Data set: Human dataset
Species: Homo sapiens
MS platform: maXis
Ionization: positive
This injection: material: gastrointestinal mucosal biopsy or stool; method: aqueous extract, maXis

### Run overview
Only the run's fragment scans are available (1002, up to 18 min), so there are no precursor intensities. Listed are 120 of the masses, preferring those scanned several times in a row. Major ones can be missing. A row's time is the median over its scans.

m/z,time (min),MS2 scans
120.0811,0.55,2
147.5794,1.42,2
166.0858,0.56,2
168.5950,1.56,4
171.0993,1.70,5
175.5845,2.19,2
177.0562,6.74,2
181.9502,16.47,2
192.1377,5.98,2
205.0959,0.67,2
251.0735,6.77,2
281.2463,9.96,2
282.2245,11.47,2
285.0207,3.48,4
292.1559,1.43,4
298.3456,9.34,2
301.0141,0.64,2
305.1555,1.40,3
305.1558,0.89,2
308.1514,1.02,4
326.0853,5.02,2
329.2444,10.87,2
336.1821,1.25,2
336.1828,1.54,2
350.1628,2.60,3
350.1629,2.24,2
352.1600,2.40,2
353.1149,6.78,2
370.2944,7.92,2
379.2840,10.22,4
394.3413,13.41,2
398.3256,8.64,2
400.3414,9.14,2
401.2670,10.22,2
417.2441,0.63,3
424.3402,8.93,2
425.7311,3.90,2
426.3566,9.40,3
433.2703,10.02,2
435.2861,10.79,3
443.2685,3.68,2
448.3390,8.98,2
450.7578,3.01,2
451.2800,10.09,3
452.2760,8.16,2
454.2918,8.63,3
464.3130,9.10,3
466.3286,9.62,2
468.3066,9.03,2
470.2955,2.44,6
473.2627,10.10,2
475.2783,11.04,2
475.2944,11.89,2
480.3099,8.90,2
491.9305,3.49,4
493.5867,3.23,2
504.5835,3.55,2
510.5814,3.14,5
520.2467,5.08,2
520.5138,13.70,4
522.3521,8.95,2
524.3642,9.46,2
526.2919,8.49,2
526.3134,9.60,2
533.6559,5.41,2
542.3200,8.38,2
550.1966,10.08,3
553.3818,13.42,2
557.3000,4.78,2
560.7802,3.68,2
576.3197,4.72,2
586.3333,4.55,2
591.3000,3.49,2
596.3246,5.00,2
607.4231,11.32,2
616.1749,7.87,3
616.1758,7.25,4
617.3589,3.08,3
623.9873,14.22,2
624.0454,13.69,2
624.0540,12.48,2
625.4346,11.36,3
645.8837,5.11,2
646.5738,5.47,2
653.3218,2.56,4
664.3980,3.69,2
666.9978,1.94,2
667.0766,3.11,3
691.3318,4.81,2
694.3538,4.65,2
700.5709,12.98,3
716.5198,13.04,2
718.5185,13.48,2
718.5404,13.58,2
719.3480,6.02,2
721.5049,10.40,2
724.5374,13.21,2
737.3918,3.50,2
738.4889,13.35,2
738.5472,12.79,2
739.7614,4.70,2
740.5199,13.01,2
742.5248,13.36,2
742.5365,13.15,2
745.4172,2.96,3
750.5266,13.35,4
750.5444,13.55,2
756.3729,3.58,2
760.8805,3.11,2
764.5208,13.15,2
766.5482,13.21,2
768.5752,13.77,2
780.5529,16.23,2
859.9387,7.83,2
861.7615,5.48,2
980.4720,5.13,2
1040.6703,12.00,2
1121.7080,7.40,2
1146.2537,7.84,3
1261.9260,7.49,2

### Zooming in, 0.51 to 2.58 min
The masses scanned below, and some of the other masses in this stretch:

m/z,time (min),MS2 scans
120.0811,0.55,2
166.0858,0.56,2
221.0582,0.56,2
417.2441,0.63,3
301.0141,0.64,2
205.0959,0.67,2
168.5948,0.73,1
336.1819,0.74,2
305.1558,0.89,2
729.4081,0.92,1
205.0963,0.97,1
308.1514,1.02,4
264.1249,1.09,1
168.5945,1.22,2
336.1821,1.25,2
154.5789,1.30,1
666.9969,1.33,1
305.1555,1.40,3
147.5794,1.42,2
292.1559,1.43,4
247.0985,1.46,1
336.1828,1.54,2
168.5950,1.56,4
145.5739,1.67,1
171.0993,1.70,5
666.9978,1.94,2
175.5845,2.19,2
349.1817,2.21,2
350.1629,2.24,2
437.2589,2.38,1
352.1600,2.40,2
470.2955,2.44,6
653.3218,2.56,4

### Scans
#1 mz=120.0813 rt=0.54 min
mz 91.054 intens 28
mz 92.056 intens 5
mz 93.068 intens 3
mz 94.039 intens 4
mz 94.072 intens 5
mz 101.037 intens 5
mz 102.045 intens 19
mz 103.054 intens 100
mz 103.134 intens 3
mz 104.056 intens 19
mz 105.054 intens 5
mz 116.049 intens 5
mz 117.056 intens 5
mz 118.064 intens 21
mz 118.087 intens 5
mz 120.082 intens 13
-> Ion formula C8H10N+; adduct and structure open. Possibly formed in the source. Estimated probability 0.92.
Peaks: 103.054: C8H7+; 91.054: C7H7+

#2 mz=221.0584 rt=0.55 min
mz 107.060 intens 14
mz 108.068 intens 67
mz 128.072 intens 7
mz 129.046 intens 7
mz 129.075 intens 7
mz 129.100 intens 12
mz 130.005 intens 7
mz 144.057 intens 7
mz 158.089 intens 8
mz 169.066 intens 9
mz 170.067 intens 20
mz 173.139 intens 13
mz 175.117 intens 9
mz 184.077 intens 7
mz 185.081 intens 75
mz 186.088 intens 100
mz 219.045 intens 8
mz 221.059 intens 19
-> C10H10ClN4+; most likely C10H9ClN4 as [M+H]+. No structure assigned. Estimated probability 0.77.
Peaks: 221.059: C10H10ClN4+ (precursor); 185.081: C10H9N4+; 107.060: C6H7N2+

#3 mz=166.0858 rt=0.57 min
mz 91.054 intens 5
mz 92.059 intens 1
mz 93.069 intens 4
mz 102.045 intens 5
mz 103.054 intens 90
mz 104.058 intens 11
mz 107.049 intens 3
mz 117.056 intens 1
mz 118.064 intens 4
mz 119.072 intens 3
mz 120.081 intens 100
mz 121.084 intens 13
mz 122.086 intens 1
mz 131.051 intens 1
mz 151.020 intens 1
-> Putatively Phenylalanine (C9H11NO2, [M+H]+): NC(Cc1ccccc1)C(=O)O. Class: Organic acids and derivatives / Carboxylic acids and derivatives.
Peaks: 118.064: C8H8N+; 107.049: C7H7O+; 103.054: C8H7+; 93.069: C7H9+ (*Cc1ccccc1); 91.054: C7H7+ benzyl/tropylium

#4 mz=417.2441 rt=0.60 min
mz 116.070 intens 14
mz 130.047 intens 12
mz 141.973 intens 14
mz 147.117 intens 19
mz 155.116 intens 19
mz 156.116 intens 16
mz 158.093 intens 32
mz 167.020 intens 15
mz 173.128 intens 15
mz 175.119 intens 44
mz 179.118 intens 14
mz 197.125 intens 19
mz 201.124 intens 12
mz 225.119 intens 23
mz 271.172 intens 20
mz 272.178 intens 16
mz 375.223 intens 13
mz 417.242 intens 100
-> C17H33N6O6+; most likely C17H32N6O6 as [M+H]+. No structure assigned. Estimated probability 0.84. Class: Polypeptides. A better scan would help confirm this.
Peaks: 417.242: C17H33N6O6+ (precursor); 375.223: C16H31N4O6+; 272.178: C16H22N3O+; 271.172: C7H23N6O5+; 225.119: C6H17N4O5+; 201.124: C9H17N2O3+; 197.125: C5H17N4O4+; 179.118: C10H15N2O+; 175.119: C6H15N4O2+; 173.128: C8H17N2O2+; 167.020: C5H3N4O3+; 158.093: C6H12N3O2+; 155.116: C8H15N2O+; 147.117: C11H15+; 116.070: C5H10NO2+

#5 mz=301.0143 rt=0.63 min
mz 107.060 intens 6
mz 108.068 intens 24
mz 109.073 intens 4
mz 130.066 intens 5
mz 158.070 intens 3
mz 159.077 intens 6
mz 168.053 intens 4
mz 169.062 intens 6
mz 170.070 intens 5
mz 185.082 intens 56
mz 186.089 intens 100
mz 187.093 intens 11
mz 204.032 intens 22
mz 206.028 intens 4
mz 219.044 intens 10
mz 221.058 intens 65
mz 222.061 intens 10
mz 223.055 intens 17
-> Losses from the precursor: SO3 to 221.058. Ranked ion formulas (unconfirmed): C10H10ClN4O3S+ 0.12. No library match.

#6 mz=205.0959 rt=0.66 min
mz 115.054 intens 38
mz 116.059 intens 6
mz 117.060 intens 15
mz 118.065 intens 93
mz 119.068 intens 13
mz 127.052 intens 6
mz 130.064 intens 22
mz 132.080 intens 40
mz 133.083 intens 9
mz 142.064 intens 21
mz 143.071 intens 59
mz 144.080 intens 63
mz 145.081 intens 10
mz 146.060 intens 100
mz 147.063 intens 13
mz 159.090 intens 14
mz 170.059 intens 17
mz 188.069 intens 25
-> [M+H]+, C11H12N2O2, NC(Cc1c[nH]c2ccccc12)C(=O)O, Tryptophan [level 2]. Class: Indoles and derivatives.
Peaks: 188.069: C11H10NO2+; 170.059: C11H8NO+; 159.090: C10H11N2+ tryptophan immonium; 146.060: C9H8NO+; 144.080: C10H10N+; 142.064: C10H8N+; 132.080: C9H10N+ (*Cc1c[nH]c2ccccc12); 130.064: C9H8N+ indolylmethyl (quinolinium); 127.052: C10H7+; 118.065: C8H8N+ (*c1c[nH]c2ccccc12); 115.054: C9H7+

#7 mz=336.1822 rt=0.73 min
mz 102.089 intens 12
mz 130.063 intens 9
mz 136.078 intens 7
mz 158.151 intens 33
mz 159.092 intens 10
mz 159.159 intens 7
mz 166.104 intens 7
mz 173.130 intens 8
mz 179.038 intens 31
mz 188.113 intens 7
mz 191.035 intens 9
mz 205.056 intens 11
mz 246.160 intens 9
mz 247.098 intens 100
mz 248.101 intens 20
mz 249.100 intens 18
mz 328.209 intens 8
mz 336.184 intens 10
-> Tentatively Hydroxychloroquine, CCN(CCO)CCCC(C)Nc1ccnc2cc(Cl)ccc12 (C18H26ClN3O, [M+H]+). Estimated probability 0.58. Class: Quinolines and derivatives.
Possible structures for C18H26ClN3O [M+H]+ (probability): Hydroxychloroquine, CCN(CCO)CCCC(C)Nc1ccnc2cc(Cl)ccc12 (0.58); CCN(CCO)CCCC(C)Nc1ccnc2ccc(Cl)cc12 (0.04); none of these (0.38)
Peaks: 336.184: C18H27ClN3O+ (precursor); 247.098: C14H16ClN2+; 191.035: C10H8ClN2+; 179.038: C9H8ClN2+; 130.063: C9H8N+; 102.089: C5H12NO+

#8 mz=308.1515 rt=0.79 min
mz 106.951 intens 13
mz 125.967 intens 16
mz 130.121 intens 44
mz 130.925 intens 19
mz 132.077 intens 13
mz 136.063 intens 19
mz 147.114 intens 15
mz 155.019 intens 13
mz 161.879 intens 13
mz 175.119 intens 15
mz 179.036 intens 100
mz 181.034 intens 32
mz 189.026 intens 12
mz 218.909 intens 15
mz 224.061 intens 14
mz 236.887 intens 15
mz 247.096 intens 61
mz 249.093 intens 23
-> Tentatively Cletoquine, CC(CCCNCCO)Nc1ccnc2cc(Cl)ccc12 (C16H22ClN3O, [M+H]+). Some main peaks are unassigned, so the spectrum may be mixed.

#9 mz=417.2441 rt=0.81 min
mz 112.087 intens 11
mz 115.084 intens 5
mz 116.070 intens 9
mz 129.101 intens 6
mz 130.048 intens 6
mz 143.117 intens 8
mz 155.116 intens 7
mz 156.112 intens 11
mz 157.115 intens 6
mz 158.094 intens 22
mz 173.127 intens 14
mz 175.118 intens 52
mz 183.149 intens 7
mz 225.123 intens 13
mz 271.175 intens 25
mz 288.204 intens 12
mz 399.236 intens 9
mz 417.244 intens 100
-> C17H33N6O6+; most likely C17H32N6O6 as [M+H]+. No structure assigned. Estimated probability 0.91. Class: Polypeptides. A better scan would help confirm this.
Peaks: 417.244: C17H33N6O6+ (precursor); 399.236: C17H31N6O5+; 288.204: C12H26N5O3+; 271.175: C12H23N4O3+; 225.123: C11H17N2O3+; 183.149: C10H19N2O+; 175.118: C6H15N4O2+; 156.112: C7H14N3O+; 143.117: C7H15N2O+; 116.070: C5H10NO2+; 112.087: C5H10N3+

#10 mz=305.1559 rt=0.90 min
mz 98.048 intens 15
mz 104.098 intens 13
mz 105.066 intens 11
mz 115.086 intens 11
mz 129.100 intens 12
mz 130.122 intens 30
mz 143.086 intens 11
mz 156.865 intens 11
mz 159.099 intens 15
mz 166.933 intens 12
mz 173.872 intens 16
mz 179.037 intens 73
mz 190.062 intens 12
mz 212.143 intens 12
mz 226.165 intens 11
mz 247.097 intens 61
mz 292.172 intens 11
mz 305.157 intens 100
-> Losses from the precursor: C6H10O4 to 159.099. By mass alone: 143.086 C11H11+, 115.086 C5H11N2O+. Formula: undetermined. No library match.

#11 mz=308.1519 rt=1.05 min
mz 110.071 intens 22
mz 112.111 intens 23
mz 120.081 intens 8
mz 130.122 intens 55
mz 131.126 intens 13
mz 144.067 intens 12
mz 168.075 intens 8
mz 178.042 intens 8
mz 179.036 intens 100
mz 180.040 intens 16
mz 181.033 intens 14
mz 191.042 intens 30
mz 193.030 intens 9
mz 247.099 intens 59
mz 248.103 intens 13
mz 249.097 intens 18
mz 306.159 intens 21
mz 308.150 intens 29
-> Tentatively Cletoquine, CC(CCCNCCO)Nc1ccnc2cc(Cl)ccc12 (C16H22ClN3O, [M+H]+). Estimated probability 0.58. Class: Quinolines and derivatives.
Possible structures for C16H22ClN3O [M+H]+ (probability): Cletoquine, CC(CCCNCCO)Nc1ccnc2cc(Cl)ccc12 (0.58); none of these (0.42)
Peaks: 308.150: C16H23ClN3O+ (precursor); 247.099: C14H16ClN2+; 179.036: C9H8ClN2+; 178.042: C10H9ClN+; 130.122: C7H16NO+; 112.111: C7H14N+; 110.071: C5H8N3+

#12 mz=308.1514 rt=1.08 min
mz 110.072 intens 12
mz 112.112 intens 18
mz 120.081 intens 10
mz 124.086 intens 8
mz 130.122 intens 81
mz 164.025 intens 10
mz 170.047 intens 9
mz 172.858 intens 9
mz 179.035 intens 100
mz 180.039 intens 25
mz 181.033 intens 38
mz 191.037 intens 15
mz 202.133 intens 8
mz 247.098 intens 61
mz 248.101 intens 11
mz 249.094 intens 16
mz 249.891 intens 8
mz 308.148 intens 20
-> Tentatively Cletoquine, CC(CCCNCCO)Nc1ccnc2cc(Cl)ccc12 (C16H22ClN3O, [M+H]+). Estimated probability 0.58. Class: Quinolines and derivatives.
Possible structures for C16H22ClN3O [M+H]+ (probability): Cletoquine, CC(CCCNCCO)Nc1ccnc2cc(Cl)ccc12 (0.58); none of these (0.42)
Peaks: 247.098: C14H16ClN2+; 191.037: C10H8ClN2+; 179.035: C9H8ClN2+; 170.047: C7H9ClN3+; 130.122: C7H16NO+; 124.086: C6H10N3+; 112.112: C7H14N+; 110.072: C5H8N3+

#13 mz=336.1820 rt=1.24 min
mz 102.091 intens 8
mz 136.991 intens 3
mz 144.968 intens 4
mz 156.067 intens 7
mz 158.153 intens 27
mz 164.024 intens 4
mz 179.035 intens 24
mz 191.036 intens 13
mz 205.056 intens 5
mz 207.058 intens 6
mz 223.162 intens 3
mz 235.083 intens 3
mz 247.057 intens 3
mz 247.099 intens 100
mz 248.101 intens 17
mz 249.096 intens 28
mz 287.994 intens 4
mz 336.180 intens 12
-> Formula C18H26ClN3O, ion [M+H]+. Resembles Hydroxychloroquine (CCN(CCO)CCCC(C)Nc1ccnc2cc(Cl)ccc12) but not peak for peak; possibly an isomer. Belongs to Organoheterocyclic compounds > Quinolines and derivatives.
Peaks: 336.180: C18H27ClN3O+ (precursor); 247.099: C14H16ClN2+; 191.036: C10H8ClN2+; 179.035: C9H8ClN2+; 158.153: C9H20NO+; 102.091: C5H12NO+

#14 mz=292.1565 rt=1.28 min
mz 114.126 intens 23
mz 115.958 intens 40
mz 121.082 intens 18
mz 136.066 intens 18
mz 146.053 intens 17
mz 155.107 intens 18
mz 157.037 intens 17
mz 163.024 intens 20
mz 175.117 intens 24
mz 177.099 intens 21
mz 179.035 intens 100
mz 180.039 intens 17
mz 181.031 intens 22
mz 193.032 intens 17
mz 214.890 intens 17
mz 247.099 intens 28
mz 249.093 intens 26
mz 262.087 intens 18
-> C16H23ClN3+; most likely C16H22ClN3 as [M+H]+. No structure assigned. Some main peaks are unassigned, so the spectrum may be mixed.

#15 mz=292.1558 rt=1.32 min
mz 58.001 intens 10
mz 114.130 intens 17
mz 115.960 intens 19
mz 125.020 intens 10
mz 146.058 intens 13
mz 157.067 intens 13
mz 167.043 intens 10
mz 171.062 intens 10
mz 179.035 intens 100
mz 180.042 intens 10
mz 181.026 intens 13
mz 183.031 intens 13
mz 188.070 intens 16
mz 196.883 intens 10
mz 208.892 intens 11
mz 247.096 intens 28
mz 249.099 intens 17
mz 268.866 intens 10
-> C16H23ClN3+; most likely C16H22ClN3 as [M+H]+. No structure assigned. Some main peaks are unassigned, so the spectrum may be mixed.

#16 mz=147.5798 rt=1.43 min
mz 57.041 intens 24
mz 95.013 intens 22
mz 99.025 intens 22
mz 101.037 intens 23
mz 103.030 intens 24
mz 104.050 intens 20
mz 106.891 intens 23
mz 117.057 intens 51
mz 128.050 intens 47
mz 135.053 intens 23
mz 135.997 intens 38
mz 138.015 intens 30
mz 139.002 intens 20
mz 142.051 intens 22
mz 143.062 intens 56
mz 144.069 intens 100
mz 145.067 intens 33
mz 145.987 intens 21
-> Formula: undetermined. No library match.

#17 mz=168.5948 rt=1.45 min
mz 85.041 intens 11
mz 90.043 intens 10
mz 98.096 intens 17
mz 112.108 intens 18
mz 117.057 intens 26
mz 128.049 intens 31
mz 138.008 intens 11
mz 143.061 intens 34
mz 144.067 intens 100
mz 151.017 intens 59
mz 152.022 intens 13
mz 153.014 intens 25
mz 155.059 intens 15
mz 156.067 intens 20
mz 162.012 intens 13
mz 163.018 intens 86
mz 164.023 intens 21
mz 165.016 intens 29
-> Formula: undetermined. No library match.

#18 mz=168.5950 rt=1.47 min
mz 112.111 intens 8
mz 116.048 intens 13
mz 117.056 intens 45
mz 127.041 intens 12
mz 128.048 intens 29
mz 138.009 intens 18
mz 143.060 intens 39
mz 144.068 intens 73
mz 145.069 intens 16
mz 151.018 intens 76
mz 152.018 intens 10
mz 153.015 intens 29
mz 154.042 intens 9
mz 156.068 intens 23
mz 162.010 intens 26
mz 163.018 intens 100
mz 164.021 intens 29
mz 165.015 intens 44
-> Formula: undetermined. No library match.

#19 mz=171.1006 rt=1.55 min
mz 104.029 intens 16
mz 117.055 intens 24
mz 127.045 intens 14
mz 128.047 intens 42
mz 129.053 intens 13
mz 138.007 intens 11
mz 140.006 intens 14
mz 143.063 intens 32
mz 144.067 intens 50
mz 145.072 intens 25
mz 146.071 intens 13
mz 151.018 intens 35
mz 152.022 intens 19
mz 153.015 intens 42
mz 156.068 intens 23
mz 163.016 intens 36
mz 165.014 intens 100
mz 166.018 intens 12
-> Formula: undetermined. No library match.

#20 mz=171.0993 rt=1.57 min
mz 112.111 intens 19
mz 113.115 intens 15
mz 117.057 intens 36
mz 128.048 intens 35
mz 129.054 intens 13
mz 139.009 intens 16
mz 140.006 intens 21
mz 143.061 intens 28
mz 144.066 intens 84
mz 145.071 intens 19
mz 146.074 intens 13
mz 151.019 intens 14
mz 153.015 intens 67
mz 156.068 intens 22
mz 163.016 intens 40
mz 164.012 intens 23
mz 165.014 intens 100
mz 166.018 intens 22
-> Formula: undetermined. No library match.

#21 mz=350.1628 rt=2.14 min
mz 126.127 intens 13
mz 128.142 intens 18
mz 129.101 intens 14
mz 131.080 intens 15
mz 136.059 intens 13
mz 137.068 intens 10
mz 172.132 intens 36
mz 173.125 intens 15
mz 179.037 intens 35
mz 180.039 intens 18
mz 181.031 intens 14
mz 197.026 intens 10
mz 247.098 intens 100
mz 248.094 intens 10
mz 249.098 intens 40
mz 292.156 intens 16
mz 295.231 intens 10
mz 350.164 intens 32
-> Best ion formula, uncertain: C18H25ClN3O2+. Estimated probability 0.61.
Possible structures for C18H24ClN3O2 [M+H]+ (probability): CCN(CCCC(C)Nc1ccnc2cccc(Cl)c12)CC(=O)O (in silico) (0.11); CC(=O)OCCNCCCC(C)Nc1ccnc2cc(Cl)ccc12 (in silico) (0.03); none of these (0.86)
Peaks: 350.164: C18H25ClN3O2+ (precursor); 292.156: C16H23ClN3+; 248.094: C13H15ClN3+; 247.098: C14H16ClN2+; 179.037: C9H8ClN2+; 172.132: C9H18NO2+; 131.080: C5H11N2O2+; 128.142: C8H18N+; 126.127: C8H16N+

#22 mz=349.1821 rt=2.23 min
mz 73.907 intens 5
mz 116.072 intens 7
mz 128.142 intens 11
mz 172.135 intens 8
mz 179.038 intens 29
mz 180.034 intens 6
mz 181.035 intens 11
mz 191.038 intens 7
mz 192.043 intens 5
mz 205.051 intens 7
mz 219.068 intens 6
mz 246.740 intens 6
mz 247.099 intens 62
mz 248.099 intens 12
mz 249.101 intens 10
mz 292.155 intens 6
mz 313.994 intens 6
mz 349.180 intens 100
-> Best ion formula, uncertain: C14H30NaO8+. Another ion of the same compound would help confirm this. Some main peaks are unassigned, so the spectrum may be mixed.

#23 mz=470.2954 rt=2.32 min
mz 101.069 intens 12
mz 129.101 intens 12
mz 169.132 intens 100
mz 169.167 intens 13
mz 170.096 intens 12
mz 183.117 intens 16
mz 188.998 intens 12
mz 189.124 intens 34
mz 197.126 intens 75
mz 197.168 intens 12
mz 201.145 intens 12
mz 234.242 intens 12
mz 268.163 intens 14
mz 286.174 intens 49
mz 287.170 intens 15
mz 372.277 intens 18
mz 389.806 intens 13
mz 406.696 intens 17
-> C22H40N5O6+; most likely C22H39N5O6 as [M+H]+. No structure assigned. Estimated probability 0.74. Class: Polypeptides. A better scan would help confirm this.
Possible structures for C22H39N5O6 [M+H]+ (probability): CC(C)CC(N)C(=O)NC(C)C(=O)N1CCCC1C(=O)NC(C(=O)NC(C)C(=O)O)C(C)C (in silico) (0.05); CCC(C)C(N)C(=O)NC(C)C(=O)N1CCCC1C(=O)NC(C(=O)NC(C)C(=O)O)C(C)C (in silico) (0.05); none of these (0.90)
Peaks: 287.170: C12H23N4O4+; 189.124: C8H17N2O3+; 183.117: C14H15+; 170.096: C12H12N+

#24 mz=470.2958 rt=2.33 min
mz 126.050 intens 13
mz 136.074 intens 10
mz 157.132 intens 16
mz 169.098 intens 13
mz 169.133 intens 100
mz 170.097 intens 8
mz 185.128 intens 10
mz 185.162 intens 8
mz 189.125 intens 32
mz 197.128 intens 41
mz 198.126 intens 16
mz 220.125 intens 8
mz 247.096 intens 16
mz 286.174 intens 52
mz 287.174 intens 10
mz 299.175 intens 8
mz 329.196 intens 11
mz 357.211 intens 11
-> C22H40N5O6+; most likely C22H39N5O6 as [M+H]+. No structure assigned. Estimated probability 0.75. Class: Polypeptides. A better scan would help confirm this.
Possible structures for C22H39N5O6 [M+H]+ (probability): CC(C)CC(N)C(=O)NC(C)C(=O)N1CCCC1C(=O)NC(C(=O)NC(C)C(=O)O)C(C)C (in silico) (0.05); CCC(C)C(N)C(=O)NC(C)C(=O)N1CCCC1C(=O)NC(C(=O)NC(C)C(=O)O)C(C)C (in silico) (0.05); none of these (0.90)
Peaks: 357.211: C16H29N4O5+; 329.196: C17H29O6+; 198.126: C14H16N+; 197.128: C10H17N2O2+; 185.128: C9H17N2O2+; 170.097: C12H12N+; 169.133: C9H17N2O+; 169.098: C8H13N2O2+; 157.132: C8H17N2O+

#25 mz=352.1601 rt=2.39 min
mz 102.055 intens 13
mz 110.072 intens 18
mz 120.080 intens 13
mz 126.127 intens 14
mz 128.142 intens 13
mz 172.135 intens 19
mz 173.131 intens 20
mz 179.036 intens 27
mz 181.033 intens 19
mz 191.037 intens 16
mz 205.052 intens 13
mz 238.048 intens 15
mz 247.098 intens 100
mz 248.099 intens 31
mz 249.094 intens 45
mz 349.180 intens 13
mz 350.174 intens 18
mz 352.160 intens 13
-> By mass alone: 128.142 C8H18N+, 126.127 C8H16N+, 102.055 C4H8NO2+. Formula: undetermined. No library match.

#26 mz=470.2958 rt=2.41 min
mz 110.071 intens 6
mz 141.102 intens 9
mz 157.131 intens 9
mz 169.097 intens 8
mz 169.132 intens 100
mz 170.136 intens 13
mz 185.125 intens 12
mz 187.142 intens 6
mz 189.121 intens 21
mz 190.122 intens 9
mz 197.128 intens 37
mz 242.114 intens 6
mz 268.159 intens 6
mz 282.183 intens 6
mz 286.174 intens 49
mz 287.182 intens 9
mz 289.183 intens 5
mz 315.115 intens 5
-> C22H40N5O6+; most likely C22H39N5O6 as [M+H]+. No structure assigned. Estimated probability 0.77. Class: Polypeptides.
Possible structures for C22H39N5O6 [M+H]+ (probability): CC(C)CC(N)C(=O)NC(C)C(=O)N1CCCC1C(=O)NC(C(=O)NC(C)C(=O)O)C(C)C (in silico) (0.07); CCC(C)C(N)C(=O)NC(C)C(=O)N1CCCC1C(=O)NC(C(=O)NC(C)C(=O)O)C(C)C (in silico) (0.06); CC(C)CC(=O)NC(CCN)C(=O)N1CCCC1C(=O)NC(C(=O)NC(C)C(=O)O)C(C)C (in silico) (0.03); none of these (0.84)
Peaks: 287.182: C15H27O5+; 268.159: C8H22N5O5+; 242.114: C10H16N3O4+; 197.128: C10H17N2O2+; 190.122: C12H16NO+; 187.142: C9H19N2O2+; 169.132: C9H17N2O+; 169.097: C8H13N2O2+; 141.102: C7H13N2O+; 110.071: C5H8N3+

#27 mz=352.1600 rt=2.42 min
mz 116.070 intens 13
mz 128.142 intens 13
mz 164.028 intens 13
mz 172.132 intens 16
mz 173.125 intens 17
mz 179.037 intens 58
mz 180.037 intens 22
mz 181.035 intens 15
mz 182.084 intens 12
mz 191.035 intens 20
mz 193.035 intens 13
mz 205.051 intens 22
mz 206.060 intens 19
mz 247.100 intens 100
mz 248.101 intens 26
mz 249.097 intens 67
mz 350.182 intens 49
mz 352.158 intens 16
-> By mass alone: 128.142 C8H18N+, 116.070 C5H10NO2+. Formula: undetermined. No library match.

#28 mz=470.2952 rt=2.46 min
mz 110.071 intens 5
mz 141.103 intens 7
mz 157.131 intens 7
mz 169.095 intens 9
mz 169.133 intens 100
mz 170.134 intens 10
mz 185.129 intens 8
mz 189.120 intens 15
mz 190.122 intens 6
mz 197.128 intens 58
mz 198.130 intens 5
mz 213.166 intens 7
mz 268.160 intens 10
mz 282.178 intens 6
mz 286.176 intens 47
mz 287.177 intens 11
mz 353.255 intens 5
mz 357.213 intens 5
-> C22H40N5O6+; most likely C22H39N5O6 as [M+H]+. No structure assigned. Estimated probability 0.78. Class: Polypeptides.
Possible structures for C22H39N5O6 [M+H]+ (probability): CC(C)CC(N)C(=O)NC(C)C(=O)N1CCCC1C(=O)NC(C(=O)NC(C)C(=O)O)C(C)C (in silico) (0.07); CCC(C)C(N)C(=O)NC(C)C(=O)N1CCCC1C(=O)NC(C(=O)NC(C)C(=O)O)C(C)C (in silico) (0.06); CC(C)CC(=O)NC(CCN)C(=O)N1CCCC1C(=O)NC(C(=O)NC(C)C(=O)O)C(C)C (in silico) (0.03); none of these (0.84)
Peaks: 353.255: C18H33N4O3+; 286.176: C13H24N3O4+; 268.160: C8H22N5O5+; 197.128: C10H17N2O2+; 185.129: C9H17N2O2+; 169.133: C9H17N2O+; 141.103: C7H13N2O+; 110.071: C5H8N3+

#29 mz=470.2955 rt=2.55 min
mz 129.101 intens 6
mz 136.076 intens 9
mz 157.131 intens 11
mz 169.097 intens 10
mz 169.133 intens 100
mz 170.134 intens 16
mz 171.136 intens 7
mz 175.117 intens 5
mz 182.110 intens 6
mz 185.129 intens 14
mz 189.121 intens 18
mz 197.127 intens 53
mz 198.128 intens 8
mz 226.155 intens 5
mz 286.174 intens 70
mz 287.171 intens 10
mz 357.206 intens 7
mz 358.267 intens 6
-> C22H40N5O6+; most likely C22H39N5O6 as [M+H]+. No structure assigned. Estimated probability 0.76. Class: Polypeptides.
Possible structures for C22H39N5O6 [M+H]+ (probability): CC(C)CC(N)C(=O)NC(C)C(=O)N1CCCC1C(=O)NC(C(=O)NC(C)C(=O)O)C(C)C (in silico) (0.07); CCC(C)C(N)C(=O)NC(C)C(=O)N1CCCC1C(=O)NC(C(=O)NC(C)C(=O)O)C(C)C (in silico) (0.06); CC(C)CC(=O)NC(CCN)C(=O)N1CCCC1C(=O)NC(C(=O)NC(C)C(=O)O)C(C)C (in silico) (0.03); none of these (0.84)
Peaks: 358.267: C18H36N3O4+; 287.171: C12H23N4O4+; 226.155: C11H20N3O2+; 197.127: C10H17N2O2+; 185.129: C9H17N2O2+; 175.117: C6H15N4O2+; 169.133: C9H17N2O+; 169.097: C8H13N2O2+; 136.076: C8H10NO+

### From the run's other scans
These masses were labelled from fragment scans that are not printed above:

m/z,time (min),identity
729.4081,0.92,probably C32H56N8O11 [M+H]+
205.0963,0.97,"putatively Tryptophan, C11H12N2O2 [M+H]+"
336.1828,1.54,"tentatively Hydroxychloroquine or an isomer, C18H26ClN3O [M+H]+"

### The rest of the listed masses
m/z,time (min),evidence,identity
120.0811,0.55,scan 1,C8H10N+
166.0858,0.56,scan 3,"putatively Phenylalanine, C9H11NO2 [M+H]+"
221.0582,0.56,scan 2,probably C10H9ClN4 [M+H]+
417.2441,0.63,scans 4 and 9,probably C17H32N6O6 [M+H]+
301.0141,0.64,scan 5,no label
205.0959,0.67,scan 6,"putatively Tryptophan, C11H12N2O2 [M+H]+"
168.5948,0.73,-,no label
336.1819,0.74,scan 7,"tentatively Hydroxychloroquine, C18H26ClN3O [M+H]+"
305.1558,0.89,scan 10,no label
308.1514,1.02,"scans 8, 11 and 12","tentatively Cletoquine, C16H22ClN3O [M+H]+ (the spectrum may be mixed)"
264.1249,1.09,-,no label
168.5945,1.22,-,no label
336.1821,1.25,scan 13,"tentatively Hydroxychloroquine or an isomer, C18H26ClN3O [M+H]+"
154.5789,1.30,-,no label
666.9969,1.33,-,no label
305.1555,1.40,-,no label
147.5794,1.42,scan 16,no label
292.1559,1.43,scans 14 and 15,probably C16H22ClN3 [M+H]+ (the spectrum may be mixed)
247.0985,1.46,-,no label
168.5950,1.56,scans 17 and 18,no label
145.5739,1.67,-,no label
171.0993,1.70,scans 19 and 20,no label
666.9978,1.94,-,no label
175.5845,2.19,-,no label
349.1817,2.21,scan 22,tentatively C14H30NaO8+ (the spectrum may be mixed)
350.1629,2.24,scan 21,tentatively C18H25ClN3O2+
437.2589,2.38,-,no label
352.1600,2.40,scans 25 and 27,no label
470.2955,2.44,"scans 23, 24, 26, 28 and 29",probably C22H39N5O6 [M+H]+
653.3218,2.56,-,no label